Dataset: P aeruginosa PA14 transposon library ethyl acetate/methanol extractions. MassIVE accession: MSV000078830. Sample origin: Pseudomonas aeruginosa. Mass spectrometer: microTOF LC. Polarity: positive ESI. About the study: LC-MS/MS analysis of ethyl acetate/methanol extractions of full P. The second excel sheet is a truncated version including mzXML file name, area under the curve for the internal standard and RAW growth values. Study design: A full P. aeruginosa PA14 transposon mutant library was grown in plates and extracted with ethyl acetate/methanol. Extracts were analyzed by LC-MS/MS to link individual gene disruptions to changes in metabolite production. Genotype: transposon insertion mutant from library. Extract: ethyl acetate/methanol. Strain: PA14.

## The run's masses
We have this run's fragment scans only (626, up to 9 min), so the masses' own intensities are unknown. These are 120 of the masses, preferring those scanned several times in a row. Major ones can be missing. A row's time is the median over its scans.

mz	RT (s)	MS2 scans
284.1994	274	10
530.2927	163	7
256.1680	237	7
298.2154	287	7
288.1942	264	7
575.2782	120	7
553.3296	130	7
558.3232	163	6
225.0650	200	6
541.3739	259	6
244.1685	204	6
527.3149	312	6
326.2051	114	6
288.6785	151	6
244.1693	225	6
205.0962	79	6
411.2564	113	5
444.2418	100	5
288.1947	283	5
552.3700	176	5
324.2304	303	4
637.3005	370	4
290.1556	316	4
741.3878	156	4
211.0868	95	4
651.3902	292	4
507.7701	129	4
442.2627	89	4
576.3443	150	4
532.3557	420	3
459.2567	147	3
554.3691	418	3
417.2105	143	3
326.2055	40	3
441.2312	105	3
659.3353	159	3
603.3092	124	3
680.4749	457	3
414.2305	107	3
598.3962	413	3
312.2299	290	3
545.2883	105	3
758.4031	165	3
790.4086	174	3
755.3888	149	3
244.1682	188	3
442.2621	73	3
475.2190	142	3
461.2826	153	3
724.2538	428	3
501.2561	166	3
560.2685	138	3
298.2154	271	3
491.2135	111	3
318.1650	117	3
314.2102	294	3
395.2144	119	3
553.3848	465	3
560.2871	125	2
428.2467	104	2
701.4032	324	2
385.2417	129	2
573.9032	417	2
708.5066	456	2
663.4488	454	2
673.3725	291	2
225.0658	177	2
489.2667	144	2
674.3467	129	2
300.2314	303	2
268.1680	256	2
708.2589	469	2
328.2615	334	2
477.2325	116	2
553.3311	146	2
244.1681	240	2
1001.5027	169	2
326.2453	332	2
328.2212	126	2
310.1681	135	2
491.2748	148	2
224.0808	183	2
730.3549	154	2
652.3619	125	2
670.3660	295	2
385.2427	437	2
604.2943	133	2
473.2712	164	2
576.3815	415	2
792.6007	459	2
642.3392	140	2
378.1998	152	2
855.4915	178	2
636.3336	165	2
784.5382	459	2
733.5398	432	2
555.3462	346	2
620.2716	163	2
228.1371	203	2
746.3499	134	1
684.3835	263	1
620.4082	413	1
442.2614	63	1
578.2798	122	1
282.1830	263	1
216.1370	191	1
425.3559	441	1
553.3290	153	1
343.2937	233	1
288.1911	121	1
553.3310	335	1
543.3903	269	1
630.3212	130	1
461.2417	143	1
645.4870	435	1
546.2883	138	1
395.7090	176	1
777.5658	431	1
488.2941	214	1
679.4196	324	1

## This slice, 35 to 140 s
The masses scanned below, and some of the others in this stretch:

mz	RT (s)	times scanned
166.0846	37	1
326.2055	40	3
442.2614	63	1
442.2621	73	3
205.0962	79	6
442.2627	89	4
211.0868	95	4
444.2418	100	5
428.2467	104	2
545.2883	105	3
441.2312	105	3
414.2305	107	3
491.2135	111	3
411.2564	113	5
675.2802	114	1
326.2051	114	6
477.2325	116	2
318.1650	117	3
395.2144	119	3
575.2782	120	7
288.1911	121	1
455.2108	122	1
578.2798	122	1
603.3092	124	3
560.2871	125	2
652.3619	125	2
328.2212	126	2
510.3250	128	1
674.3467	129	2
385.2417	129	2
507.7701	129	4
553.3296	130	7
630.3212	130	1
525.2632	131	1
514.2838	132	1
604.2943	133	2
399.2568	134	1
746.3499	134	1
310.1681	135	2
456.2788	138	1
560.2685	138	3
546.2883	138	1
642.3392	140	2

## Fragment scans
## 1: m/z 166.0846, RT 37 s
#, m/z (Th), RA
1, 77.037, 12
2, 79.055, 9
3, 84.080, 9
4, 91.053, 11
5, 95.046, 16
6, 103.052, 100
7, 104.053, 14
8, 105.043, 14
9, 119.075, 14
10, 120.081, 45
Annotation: [M+H]+ of C9H11NO2; best candidate, uncertain: Phenylalanine, NC(Cc1ccccc1)C(=O)O. Much of the strong signal is not assigned to this ion.

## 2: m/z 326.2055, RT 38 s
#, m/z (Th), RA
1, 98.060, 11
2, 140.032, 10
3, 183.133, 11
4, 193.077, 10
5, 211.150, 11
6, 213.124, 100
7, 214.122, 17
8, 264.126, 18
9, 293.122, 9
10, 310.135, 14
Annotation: Best ion formula, uncertain: C16H28N3O4+. (p = 0.58).
Peaks:
  214.122: C14H16NO+
  213.124: C10H17N2O3+
  98.060: C5H8NO+
Structure candidates for C16H27N3O4 [M+H]+, most likely first:
  Ile-Pro-Pro, CCC(C)C(N)C(=O)N1CCCC1C(=O)N1CCCC1C(=O)O, p=22%
  Leu-Pro-Pro, CC(C)CC(N)C(=O)N1CCCC1C(=O)N1CCCC1C(=O)O, p=6%
  other, p=72%

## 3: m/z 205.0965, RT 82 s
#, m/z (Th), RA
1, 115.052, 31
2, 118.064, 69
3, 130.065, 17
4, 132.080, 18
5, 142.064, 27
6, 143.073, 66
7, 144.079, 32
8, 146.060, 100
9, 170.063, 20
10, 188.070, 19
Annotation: Likely Tryptophan, NC(Cc1c[nH]c2ccccc12)C(=O)O (C11H12N2O2, [M+H]+). (p = 0.72). Class: Indoles and derivatives.
Peaks:
  188.070: C11H10NO2+
  146.060: C9H8NO+
  142.064: C10H8N+
  132.080: C9H10N+ (*Cc1c[nH]c2ccccc12)
  130.065: C9H8N+ indolylmethyl (quinolinium)
  118.064: C8H8N+ (*c1c[nH]c2ccccc12)
  115.052: C4H7N2O2+
Structure candidates for C11H12N2O2 [M+H]+, most likely first:
  Tryptophan, NC(Cc1c[nH]c2ccccc12)C(=O)O, p=72%
  other, p=28%

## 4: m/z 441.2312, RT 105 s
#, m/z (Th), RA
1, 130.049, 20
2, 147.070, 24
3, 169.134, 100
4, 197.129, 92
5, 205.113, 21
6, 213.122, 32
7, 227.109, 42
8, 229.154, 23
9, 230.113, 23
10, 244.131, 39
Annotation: Ion C20H33N4O7+, likely [M+H]+ of C20H32N4O7; structure open. A better scan would help confirm this. (p = 0.72).
Peaks:
  230.113: C9H16N3O4+
  229.154: C11H21N2O3+
  213.122: C10H17N2O3+
  197.129: C10H17N2O2+
  169.134: C9H17N2O+
  130.049: C5H8NO3+

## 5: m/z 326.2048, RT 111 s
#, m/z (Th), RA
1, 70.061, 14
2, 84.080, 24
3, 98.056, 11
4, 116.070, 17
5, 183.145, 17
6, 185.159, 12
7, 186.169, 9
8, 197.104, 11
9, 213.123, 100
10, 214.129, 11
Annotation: Best ion formula, uncertain: C16H28N3O4+. (p = 0.58).
Peaks:
  213.123: C10H17N2O3+
  116.070: C5H10NO2+
  84.080: C5H10N+
Structure candidates for C16H27N3O4 [M+H]+, most likely first:
  Ile-Pro-Pro, CCC(C)C(N)C(=O)N1CCCC1C(=O)N1CCCC1C(=O)O, p=39%
  Leu-Pro-Pro, CC(C)CC(N)C(=O)N1CCCC1C(=O)N1CCCC1C(=O)O, p=11%
  other, p=50%

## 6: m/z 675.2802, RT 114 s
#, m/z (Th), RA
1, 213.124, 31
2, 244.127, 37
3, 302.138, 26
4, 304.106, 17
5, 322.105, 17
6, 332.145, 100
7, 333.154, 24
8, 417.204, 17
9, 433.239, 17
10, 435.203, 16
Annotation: Ion C27H43N6O14+, likely [M+H]+ of C27H42N6O14; structure open. A better scan would help confirm this. (p = 0.73).
Peaks:
  213.124: C10H17N2O3+
Structure candidates for C27H42N6O14 [M+H]+, most likely first:
  CC(C)C(NC(=O)C(CC(=O)O)NC(=O)C(N)CCC(=O)O)C(=O)N1CCCC1C(=O)NC(CO)C(=O)NC(CCC(=O)O)C(=O)O (in silico), p=8%
  CC(C)C(NC(=O)C(CCC(=O)O)NC(=O)C(N)CC(=O)O)C(=O)N1CCCC1C(=O)NC(CO)C(=O)NC(CCC(=O)O)C(=O)O (in silico), p=3%
  other, p=89%

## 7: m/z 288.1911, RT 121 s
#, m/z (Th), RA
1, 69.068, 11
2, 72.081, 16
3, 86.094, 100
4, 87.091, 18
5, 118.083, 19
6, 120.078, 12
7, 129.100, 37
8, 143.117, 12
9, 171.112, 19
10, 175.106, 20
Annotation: Ion formula C13H26N3O4+; adduct and structure open. A better scan would help confirm this.

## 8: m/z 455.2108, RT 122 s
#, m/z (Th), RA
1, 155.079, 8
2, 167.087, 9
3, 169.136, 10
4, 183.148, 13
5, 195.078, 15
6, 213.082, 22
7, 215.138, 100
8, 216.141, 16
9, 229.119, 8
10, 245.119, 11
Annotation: Best ion formula, uncertain: C20H31N4O8+. A better scan would help confirm this. (p = 0.72).
Peaks:
  229.119: C10H17N2O4+
  215.138: C10H19N2O3+
  213.082: C4H13N4O6+
  195.078: C9H11N2O3+
  183.148: C10H19N2O+
  167.087: C13H11+
Structure candidates for C20H30N4O8 [M+H]+, most likely first:
  CC(C)C(NC(=O)C1CCCN1C(=O)C(CCC(=O)O)NC(=O)C1CCC(=O)N1)C(=O)O (in silico), p=14%
  other, p=86%

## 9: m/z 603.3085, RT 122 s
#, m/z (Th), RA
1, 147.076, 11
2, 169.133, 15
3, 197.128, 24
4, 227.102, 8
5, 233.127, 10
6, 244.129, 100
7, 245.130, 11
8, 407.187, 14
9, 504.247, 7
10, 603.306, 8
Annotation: [M+H]+ of C29H42N6O8; probably CC(C)C(N)C(=O)N1CCCC1C(=O)NC(Cc1ccc(O)cc1)C(=O)N1CCCC1C(=O)NC(CCC(N)=O)C(=O)O or a near isomer. (p = 0.77).
Peaks:
  504.247: C24H34N5O7+
  244.129: C10H18N3O4+
  233.127: C13H17N2O2+
  197.128: C10H17N2O2+
  169.133: C9H17N2O+
  147.076: C5H11N2O3+

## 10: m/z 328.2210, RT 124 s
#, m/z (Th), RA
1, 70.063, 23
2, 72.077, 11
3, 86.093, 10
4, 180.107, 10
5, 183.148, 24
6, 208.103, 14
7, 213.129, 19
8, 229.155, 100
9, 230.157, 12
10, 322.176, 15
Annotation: Ion C16H30N3O4+, likely [M+H]+ of C16H29N3O4; structure open. (p = 0.75).
Peaks:
  229.155: C11H21N2O3+
  213.129: C15H17O+
  183.148: C10H19N2O+
Structure candidates for C16H29N3O4 [M+H]+, most likely first:
  Diprotin B, CC(C)CC(NC(=O)C1CCCN1C(=O)C(N)C(C)C)C(=O)O, p=22%
  CCC(C)C(NC(=O)C1CCCN1C(=O)C(N)C(C)C)C(=O)O, p=16%
  Ile-Pro-Val, CCC(C)C(N)C(=O)N1CCCC1C(=O)NC(C(=O)O)C(C)C, p=4%
  other, p=58%

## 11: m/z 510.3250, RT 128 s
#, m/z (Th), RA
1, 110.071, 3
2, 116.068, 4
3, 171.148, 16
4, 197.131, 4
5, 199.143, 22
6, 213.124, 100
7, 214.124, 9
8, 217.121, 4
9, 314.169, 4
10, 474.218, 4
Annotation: [M+H]+ of C25H43N5O6; probably CC(C)C(N)C(=O)NC(C(=O)NC(C(=O)N1CCCC1C(=O)N1CCCC1C(=O)O)C(C)C)C(C)C or a near isomer. (p = 0.75). Class: Polypeptides.
Peaks:
  314.169: C14H24N3O5+
  214.124: C14H16NO+
  213.124: C10H17N2O3+
  197.131: C15H17+

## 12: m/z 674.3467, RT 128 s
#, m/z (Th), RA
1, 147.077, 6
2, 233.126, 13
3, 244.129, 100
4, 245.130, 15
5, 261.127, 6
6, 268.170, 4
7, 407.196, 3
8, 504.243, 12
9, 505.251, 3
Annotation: Tentatively CC(N)C(=O)NC(C(=O)N1CCCC1C(=O)NC(Cc1ccc(O)cc1)C(=O)N1CCCC1C(=O)NC(CCC(N)=O)C(=O)O)C(C)C or a related isomer (C32H47N7O9, [M+H]+). (p = 0.50).
Peaks:
  261.127: C19H17O+
  147.077: C5H11N2O3+

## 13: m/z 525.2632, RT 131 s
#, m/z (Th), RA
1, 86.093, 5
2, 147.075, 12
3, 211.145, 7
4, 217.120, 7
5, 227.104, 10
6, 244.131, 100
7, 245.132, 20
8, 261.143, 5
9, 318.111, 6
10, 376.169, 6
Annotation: Best ion formula, uncertain: C23H37N6O8+. A better scan would help confirm this. (p = 0.59).
Peaks:
  211.145: C11H19N2O2+

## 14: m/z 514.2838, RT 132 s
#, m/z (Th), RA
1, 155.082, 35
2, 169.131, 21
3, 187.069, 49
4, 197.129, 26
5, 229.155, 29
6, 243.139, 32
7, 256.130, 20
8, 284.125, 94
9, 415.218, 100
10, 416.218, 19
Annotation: Best ion formula, uncertain: C23H40N5O8+. A better scan would help confirm this. (p = 0.73).
Peaks:
  415.218: C18H31N4O7+
  284.125: C12H18N3O5+
  243.139: C16H19O2+
  229.155: C11H21N2O3+
  197.129: C10H17N2O2+
  155.082: C7H11N2O2+

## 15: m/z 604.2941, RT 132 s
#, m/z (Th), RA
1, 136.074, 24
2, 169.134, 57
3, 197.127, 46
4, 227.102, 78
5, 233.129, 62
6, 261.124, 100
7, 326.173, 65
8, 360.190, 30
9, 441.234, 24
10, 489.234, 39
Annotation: [M+H]+ of C29H41N5O9; probably beta-casochemotide-1, CC(C)C(NC(=O)C1CCCN1C(=O)C(N)Cc1ccc(O)cc1)C(=O)NC(CCC(=O)O)C(=O)N1CCCC1C(=O)O or a near isomer. (p = 0.73). Class: Polypeptides.
Peaks:
  489.234: C24H33N4O7+
  233.129: C13H17N2O2+
  227.102: C10H15N2O4+
  169.134: C9H17N2O+

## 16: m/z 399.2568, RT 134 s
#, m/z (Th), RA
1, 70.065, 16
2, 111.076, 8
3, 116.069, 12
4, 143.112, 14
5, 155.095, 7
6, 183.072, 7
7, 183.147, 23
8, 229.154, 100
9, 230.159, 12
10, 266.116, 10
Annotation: Best ion formula, uncertain: C19H35N4O5+. (p = 0.56).
Peaks:
  229.154: C11H21N2O3+
  183.147: C10H19N2O+
  70.065: C4H8N+
Structure candidates for C19H34N4O5 [M+H]+, most likely first:
  CCC(C)C(NC(=O)C1CCCN1C(=O)C(NC(=O)C(C)N)C(C)C)C(=O)O, p=22%
  other, p=78%

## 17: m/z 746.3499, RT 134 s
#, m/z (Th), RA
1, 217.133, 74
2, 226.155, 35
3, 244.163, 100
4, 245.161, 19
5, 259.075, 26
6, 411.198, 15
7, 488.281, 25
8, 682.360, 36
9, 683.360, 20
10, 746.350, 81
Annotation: Best ion formula, uncertain: C35H52N7O9S+. A better scan would help confirm this. (p = 0.63).
Peaks:
  746.350: C35H52N7O9S+ (precursor)
  245.161: C10H21N4O3+
  244.163: C11H22N3O3+
  226.155: C11H20N3O2+
  217.133: C13H17N2O+
Structure candidates for C35H51N7O9S [M+H]+, most likely first:
  CS(=O)CCC(NC(=O)C1CCC(=O)N1)C(=O)N1CCCC1C(=O)NC(Cc1ccccc1)C(=O)N1CCCC1C(=O)NC(CCCCN)C(=O)O (in silico), p=10%
  other, p=90%

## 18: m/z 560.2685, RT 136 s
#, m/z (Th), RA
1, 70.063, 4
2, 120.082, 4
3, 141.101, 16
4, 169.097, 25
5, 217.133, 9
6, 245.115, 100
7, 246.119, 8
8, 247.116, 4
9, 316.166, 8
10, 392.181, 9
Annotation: [M+H]+ of C27H37N5O8; probably CC(N)C(=O)N1CCCC1C(=O)NC(Cc1ccccc1)C(=O)N1CCCC1C(=O)NC(CCC(=O)O)C(=O)O or a near isomer. (p = 0.78). Class: Polypeptides.
Peaks:
  316.166: C17H22N3O3+
  217.133: C13H17N2O+
  169.097: C8H13N2O2+

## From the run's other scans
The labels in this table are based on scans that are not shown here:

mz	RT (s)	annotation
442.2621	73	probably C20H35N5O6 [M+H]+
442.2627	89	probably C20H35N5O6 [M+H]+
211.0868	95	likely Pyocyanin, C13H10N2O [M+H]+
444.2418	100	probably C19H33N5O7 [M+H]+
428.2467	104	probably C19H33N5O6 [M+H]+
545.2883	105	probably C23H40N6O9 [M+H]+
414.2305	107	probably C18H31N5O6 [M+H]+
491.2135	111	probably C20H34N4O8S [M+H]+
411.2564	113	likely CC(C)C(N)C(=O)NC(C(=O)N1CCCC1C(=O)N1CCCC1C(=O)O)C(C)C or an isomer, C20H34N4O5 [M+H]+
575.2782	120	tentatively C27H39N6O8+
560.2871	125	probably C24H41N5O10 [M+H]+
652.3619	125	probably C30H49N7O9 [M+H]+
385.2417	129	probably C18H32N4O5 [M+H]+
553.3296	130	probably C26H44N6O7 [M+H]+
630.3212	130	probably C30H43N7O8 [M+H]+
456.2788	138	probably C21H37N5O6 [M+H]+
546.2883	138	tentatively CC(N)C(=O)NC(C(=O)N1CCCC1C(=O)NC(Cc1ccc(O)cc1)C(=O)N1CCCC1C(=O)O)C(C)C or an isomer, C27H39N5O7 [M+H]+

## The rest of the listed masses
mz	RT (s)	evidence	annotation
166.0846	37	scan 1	tentatively Phenylalanine, C9H11NO2 [M+H]+ (the spectrum may be mixed)
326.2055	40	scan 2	tentatively C16H28N3O4+
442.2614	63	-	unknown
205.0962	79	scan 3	likely Tryptophan, C11H12N2O2 [M+H]+
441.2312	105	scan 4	probably C20H32N4O7 [M+H]+
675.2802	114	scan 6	probably C27H42N6O14 [M+H]+
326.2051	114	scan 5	tentatively C16H28N3O4+
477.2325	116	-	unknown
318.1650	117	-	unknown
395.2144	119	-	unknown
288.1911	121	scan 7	probably C13H26N3O4+
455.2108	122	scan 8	tentatively C20H31N4O8+
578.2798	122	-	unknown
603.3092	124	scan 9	likely CC(C)C(N)C(=O)N1CCCC1C(=O)NC(Cc1ccc(O)cc1)C(=O)N1CCCC1C(=O)NC(CCC(N)=O)C(=O)O or an isomer, C29H42N6O8 [M+H]+
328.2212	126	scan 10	probably C16H29N3O4 [M+H]+
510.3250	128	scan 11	likely CC(C)C(N)C(=O)NC(C(=O)NC(C(=O)N1CCCC1C(=O)N1CCCC1C(=O)O)C(C)C)C(C)C or an isomer, C25H43N5O6 [M+H]+
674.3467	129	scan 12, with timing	tentatively CC(N)C(=O)NC(C(=O)N1CCCC1C(=O)NC(Cc1ccc(O)cc1)C(=O)N1CCCC1C(=O)NC(CCC(N)=O)C(=O)O)C(C)C or an isomer, C32H47N7O9 [M+H]+, though it may just be [M+Na]+ of the molecule that gives 652.3619 (C30H49N7O9)
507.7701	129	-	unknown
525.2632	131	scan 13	tentatively C23H37N6O8+
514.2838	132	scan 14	tentatively C23H40N5O8+
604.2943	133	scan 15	likely beta-casochemotide-1 or an isomer, C29H41N5O9 [M+H]+
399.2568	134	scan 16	tentatively C19H35N4O5+
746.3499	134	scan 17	tentatively C35H52N7O9S+
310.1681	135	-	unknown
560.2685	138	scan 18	likely CC(N)C(=O)N1CCCC1C(=O)NC(Cc1ccccc1)C(=O)N1CCCC1C(=O)NC(CCC(=O)O)C(=O)O or an isomer, C27H37N5O8 [M+H]+
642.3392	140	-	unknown